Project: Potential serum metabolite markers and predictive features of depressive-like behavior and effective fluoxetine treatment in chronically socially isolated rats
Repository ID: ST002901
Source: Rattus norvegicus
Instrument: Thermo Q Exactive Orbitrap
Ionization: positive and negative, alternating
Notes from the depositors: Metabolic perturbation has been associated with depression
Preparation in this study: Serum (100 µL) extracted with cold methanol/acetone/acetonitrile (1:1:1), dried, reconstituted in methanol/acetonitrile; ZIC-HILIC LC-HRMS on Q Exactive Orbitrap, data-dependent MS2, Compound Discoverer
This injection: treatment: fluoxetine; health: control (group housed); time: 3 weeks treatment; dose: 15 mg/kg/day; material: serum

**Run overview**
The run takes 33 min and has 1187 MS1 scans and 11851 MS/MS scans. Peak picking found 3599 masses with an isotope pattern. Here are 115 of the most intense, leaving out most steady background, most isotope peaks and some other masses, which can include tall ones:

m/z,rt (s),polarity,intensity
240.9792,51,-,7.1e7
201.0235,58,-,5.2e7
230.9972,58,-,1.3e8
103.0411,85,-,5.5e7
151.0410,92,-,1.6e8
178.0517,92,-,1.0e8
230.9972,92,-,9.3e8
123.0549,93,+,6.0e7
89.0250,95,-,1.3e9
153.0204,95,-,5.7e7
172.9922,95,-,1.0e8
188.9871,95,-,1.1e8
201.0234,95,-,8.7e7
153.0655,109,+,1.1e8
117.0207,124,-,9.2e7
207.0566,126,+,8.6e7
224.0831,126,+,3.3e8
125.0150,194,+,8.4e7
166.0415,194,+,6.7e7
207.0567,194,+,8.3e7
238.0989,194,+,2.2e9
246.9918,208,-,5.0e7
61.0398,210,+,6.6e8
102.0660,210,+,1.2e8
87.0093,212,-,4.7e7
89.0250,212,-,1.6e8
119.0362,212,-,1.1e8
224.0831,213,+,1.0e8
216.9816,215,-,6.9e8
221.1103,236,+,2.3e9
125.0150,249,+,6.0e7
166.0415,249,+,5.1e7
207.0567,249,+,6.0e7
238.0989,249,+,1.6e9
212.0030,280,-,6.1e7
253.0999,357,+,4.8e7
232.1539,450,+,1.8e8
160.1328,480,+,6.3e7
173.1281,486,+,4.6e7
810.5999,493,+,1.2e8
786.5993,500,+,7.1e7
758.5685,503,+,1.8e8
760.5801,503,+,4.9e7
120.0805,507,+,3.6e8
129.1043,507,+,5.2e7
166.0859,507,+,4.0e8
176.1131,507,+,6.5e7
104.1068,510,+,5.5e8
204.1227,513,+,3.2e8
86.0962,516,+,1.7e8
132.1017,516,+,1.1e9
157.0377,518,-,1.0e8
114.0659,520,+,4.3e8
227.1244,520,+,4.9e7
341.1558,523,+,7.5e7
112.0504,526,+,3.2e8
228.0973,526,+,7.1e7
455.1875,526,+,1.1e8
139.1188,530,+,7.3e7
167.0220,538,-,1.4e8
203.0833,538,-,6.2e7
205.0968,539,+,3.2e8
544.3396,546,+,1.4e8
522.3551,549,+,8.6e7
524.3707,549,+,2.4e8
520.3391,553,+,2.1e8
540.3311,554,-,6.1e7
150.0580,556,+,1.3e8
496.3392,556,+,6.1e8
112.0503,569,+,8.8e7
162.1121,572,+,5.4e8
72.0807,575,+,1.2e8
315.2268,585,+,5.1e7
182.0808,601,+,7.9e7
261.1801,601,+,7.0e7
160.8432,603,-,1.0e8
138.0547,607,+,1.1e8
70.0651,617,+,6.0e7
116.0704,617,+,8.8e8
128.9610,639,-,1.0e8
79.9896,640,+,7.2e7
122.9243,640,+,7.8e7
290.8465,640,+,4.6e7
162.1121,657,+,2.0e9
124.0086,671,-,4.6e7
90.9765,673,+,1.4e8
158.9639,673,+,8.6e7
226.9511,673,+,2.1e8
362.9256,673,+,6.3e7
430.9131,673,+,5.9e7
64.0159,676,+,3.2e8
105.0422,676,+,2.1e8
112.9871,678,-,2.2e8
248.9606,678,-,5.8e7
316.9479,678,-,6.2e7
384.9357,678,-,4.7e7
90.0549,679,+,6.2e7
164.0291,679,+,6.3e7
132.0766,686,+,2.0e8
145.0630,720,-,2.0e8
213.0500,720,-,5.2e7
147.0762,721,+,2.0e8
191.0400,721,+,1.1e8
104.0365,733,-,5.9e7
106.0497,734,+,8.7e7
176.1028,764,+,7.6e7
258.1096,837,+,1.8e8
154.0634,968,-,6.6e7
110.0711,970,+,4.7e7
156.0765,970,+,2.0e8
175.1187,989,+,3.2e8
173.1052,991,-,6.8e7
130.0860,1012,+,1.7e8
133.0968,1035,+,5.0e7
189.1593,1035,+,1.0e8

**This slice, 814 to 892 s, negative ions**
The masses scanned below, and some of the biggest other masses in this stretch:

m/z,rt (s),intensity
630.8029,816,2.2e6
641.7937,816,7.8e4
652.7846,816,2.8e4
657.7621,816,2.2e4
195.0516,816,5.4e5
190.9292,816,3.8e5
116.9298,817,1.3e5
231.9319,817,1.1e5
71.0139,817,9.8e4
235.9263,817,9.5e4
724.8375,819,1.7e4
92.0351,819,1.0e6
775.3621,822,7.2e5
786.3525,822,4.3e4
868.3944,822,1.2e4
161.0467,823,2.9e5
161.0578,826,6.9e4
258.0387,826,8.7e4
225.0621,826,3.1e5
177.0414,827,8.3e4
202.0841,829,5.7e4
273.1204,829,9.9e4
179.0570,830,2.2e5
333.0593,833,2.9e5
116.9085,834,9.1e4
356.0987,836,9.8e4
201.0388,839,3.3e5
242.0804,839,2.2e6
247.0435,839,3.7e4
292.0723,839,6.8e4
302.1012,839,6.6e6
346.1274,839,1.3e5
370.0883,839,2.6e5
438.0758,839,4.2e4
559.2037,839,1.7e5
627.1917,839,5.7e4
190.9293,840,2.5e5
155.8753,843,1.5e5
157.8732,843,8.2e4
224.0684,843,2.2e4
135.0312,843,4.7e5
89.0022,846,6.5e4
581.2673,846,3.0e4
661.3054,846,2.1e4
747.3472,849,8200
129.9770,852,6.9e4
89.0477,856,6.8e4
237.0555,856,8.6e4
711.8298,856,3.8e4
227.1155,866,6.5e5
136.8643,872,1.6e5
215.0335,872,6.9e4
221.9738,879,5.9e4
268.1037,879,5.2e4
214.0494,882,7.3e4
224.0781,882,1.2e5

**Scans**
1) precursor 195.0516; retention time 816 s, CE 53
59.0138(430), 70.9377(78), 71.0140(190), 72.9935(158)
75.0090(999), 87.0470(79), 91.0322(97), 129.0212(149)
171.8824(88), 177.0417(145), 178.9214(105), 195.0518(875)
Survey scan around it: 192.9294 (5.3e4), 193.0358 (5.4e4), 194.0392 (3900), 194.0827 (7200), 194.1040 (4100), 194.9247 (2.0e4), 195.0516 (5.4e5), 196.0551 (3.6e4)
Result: Ion formula C6H11O7-; adduct and structure open. Estimated probability 0.92.
Peak formulas, by exact mass:
59.0138 C2H3O2-
71.0140 C3H3O2-
72.9935 C2HO3-
75.0090 C2H3O3-
177.0417 C6H9O6- loss of H2O
195.0518 precursor

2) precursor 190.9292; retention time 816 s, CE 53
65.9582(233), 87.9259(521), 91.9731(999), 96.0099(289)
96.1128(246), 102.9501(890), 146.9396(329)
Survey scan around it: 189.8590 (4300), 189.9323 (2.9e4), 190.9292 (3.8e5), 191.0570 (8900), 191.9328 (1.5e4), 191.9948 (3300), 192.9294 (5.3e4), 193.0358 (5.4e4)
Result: Likely inorganic or metal-containing ion. Estimated probability 0.65.

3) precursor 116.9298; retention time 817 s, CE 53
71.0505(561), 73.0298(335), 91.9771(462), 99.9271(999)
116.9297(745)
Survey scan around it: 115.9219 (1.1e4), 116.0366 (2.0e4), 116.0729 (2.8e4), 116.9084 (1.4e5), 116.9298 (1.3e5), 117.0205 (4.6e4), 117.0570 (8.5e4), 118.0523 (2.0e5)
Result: Likely inorganic or metal-containing ion. This scan alone may not settle the call. Estimated probability 0.78. The spectrum may be mixed.

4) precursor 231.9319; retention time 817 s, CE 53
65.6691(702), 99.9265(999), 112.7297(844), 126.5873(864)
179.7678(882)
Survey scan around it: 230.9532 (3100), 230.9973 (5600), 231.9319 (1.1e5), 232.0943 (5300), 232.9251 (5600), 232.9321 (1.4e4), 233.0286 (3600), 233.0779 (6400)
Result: Likely inorganic or metal-containing ion. This scan alone may not settle the call. Estimated probability 0.78.

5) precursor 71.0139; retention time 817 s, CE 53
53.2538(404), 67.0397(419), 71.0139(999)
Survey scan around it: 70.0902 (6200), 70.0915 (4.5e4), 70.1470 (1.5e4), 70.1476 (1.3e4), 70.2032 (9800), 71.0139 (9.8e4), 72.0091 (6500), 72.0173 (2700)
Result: Tentative composition C3H3O2-. Another ion of the same compound would help confirm this.

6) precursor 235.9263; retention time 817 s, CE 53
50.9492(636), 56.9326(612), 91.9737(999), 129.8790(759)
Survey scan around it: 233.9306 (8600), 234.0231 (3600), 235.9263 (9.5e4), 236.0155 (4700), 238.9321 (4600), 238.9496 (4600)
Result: Likely inorganic or metal-containing ion. Estimated probability 0.65.

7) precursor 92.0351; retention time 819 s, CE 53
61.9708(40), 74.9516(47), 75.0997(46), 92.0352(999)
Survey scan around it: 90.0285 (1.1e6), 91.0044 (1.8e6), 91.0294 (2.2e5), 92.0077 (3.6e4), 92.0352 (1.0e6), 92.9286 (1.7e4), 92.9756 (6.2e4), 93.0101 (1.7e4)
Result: Ion formula C2H6NO3-; adduct and structure open. This scan alone may not settle the call.

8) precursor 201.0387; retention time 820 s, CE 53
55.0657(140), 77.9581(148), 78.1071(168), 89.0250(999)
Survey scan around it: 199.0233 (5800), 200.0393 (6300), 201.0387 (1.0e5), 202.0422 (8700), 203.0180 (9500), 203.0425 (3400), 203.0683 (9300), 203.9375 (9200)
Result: Tentative composition C7H6N4NaO2-. Another ion of the same compound would help confirm this. Estimated probability 0.67.

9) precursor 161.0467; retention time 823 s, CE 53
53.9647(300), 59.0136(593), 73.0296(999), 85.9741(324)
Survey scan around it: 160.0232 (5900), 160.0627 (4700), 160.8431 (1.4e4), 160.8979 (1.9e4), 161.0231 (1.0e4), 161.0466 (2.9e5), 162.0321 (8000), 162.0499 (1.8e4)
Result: Tentative composition C7H5N4O-. Another ion of the same compound would help confirm this.

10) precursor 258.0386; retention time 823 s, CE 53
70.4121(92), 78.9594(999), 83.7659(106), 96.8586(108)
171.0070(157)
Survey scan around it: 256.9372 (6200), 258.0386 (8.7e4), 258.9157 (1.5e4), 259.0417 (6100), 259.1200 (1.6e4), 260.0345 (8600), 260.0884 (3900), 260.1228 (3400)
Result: Tentative composition C6H13NO8P-. Estimated probability 0.53.
Peak formulas, by exact mass:
78.9594 O3P-
171.0070 C3H8O6P- loss of C3H5NO2
Ranked candidates for C6H14NO8P [M-H]-:
glycero-3-phosphoserine, NC(COP(=O)(O)OCC(O)CO)C(=O)O (0.35)
Glucosamine-1P, NC1C(OP(=O)(O)O)OC(CO)C(O)C1O (0.04)
something else (0.61)

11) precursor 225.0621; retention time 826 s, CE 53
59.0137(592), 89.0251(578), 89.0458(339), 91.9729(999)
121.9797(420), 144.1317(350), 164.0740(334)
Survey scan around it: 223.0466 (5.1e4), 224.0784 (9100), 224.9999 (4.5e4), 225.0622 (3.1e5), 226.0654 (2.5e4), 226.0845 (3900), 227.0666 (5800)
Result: Tentative composition C8H9N4O4-. Another ion of the same compound would help confirm this. Much of the strong signal is not assigned to this ion.

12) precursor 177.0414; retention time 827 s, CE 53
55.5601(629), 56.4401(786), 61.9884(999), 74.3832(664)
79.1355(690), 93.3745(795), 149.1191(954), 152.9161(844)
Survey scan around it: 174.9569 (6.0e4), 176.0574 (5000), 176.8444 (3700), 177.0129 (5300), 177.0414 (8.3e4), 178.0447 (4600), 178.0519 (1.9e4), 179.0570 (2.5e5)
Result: Tentative composition C7H5N4O2-. Much of the strong signal is not assigned to this ion.

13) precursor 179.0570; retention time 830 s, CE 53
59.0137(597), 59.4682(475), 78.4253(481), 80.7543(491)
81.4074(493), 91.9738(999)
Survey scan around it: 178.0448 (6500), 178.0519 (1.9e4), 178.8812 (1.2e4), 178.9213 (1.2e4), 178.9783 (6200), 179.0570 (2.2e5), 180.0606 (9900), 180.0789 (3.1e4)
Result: Tentative composition C7H7N4O2-. This scan alone may not settle the call. Much of the strong signal is not assigned to this ion.

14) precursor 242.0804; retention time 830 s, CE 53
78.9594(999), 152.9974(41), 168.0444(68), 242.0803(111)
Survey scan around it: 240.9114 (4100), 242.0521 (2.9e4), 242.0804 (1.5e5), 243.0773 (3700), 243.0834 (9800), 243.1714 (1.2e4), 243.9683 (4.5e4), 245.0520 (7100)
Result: C7H17NO6P-; most likely C7H18NO6P as [M-H]-. No structure assigned. Estimated probability 0.82.
Peak formulas, by exact mass:
78.9594 O3P-
168.0444 C4H11NO4P- loss of C3H6O2
242.0803 precursor

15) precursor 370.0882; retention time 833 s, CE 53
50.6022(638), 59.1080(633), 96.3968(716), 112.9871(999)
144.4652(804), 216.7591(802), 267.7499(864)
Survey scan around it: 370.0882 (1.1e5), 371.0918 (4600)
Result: Tentative composition C10H22NNaO10P-. Another ion of the same compound would help confirm this. Much of the strong signal is not assigned to this ion.

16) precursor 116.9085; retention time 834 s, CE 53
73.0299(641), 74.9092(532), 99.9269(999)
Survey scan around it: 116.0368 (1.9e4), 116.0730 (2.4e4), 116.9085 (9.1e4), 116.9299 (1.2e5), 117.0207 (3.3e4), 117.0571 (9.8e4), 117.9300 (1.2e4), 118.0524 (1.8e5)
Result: Likely inorganic or metal-containing ion. This scan alone may not settle the call. Estimated probability 0.78. The spectrum may be mixed.

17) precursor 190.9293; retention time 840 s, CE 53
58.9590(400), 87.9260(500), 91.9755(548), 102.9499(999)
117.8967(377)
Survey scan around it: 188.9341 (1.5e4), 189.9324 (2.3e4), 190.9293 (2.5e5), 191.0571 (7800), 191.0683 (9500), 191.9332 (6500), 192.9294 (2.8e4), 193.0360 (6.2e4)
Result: Likely inorganic or metal-containing ion. Estimated probability 0.80.

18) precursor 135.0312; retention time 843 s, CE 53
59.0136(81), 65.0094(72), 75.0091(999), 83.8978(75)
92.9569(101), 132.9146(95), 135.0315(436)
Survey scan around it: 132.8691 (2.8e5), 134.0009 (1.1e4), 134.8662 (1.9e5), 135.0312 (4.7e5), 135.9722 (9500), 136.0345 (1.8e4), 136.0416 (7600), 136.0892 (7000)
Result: Unassigned.

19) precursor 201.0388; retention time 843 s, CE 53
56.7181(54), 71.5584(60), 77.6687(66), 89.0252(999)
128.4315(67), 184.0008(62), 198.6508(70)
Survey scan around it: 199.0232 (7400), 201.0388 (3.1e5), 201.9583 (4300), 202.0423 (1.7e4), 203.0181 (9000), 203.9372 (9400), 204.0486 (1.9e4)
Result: C7H6N4NaO2-; most likely C7H8N4O2 as [M+Na-2H]-. No structure assigned. Another ion of the same compound would help confirm this. Estimated probability 0.76.

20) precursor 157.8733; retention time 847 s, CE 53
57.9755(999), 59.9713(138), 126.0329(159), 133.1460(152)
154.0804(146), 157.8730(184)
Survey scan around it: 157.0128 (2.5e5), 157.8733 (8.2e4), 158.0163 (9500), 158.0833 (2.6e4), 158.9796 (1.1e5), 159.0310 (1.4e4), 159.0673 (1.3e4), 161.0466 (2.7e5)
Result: Likely inorganic or metal-containing ion. This scan alone may not settle the call. Estimated probability 0.78.

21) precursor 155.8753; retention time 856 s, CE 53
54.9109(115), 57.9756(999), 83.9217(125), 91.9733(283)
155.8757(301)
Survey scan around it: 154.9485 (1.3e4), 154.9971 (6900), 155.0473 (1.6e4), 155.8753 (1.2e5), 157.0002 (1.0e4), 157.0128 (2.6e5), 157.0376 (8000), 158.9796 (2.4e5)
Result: Likely inorganic or metal-containing ion. Estimated probability 0.65.

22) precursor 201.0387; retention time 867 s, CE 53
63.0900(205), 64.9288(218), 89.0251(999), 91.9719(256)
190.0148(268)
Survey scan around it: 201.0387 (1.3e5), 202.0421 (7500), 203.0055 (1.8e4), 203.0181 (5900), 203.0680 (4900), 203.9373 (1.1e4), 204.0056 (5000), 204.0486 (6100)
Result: Tentative composition C7H6N4NaO2-. Another ion of the same compound would help confirm this. Estimated probability 0.86.

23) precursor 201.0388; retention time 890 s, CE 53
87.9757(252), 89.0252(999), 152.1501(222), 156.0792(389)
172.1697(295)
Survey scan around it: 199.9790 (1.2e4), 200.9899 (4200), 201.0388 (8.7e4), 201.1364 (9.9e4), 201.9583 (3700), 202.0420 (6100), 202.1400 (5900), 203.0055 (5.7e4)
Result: Tentative composition C7H6N4NaO2-. Another ion of the same compound would help confirm this. The spectrum may be mixed.

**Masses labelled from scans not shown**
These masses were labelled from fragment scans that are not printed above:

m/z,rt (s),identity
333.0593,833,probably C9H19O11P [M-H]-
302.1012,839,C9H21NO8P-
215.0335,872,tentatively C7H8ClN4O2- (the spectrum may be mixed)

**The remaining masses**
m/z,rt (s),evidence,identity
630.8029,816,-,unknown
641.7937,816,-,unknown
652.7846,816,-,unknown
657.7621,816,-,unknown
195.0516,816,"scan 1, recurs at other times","C6H11O7- (perhaps background, or a peak's tail)"
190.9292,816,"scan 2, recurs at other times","probably an inorganic or metal-containing ion (perhaps background, or a peak's tail)"
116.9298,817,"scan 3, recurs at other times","probably an inorganic or metal-containing ion (perhaps background, or a peak's tail)"
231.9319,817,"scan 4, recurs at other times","probably an inorganic or metal-containing ion (perhaps background, or a peak's tail)"
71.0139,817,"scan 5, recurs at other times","tentatively C3H3O2- (perhaps background, or a peak's tail)"
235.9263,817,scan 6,probably an inorganic or metal-containing ion
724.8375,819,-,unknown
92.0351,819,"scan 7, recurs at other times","probably C2H6NO3- (perhaps background, or a peak's tail)"
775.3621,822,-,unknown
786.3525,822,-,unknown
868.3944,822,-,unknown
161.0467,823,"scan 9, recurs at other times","tentatively C7H5N4O- (perhaps background, or a peak's tail)"
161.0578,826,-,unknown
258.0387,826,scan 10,tentatively C6H13NO8P-
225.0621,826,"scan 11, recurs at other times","tentatively C8H9N4O4- (the spectrum may be mixed) (perhaps background, or a peak's tail)"
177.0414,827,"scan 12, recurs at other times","tentatively C7H5N4O2- (the spectrum may be mixed) (perhaps background, or a peak's tail)"
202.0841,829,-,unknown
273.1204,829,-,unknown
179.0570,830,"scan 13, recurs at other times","tentatively C7H7N4O2- (the spectrum may be mixed) (perhaps background, or a peak's tail)"
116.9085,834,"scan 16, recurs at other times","probably an inorganic or metal-containing ion (perhaps background, or a peak's tail)"
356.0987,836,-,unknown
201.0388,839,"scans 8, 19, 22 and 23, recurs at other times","probably C7H8N4O2 [M+Na-2H]- (perhaps background, or a peak's tail)"
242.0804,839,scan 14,probably C7H18NO6P [M-H]-
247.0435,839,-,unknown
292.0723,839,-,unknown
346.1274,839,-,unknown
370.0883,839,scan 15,tentatively C10H22NNaO10P- (the spectrum may be mixed)
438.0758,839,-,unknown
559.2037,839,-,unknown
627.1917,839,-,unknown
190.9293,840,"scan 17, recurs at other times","probably an inorganic or metal-containing ion (perhaps background, or a peak's tail)"
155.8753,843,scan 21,probably an inorganic or metal-containing ion
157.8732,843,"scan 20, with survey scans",probably an isotope peak of 155.8753
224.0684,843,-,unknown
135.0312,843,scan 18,unknown
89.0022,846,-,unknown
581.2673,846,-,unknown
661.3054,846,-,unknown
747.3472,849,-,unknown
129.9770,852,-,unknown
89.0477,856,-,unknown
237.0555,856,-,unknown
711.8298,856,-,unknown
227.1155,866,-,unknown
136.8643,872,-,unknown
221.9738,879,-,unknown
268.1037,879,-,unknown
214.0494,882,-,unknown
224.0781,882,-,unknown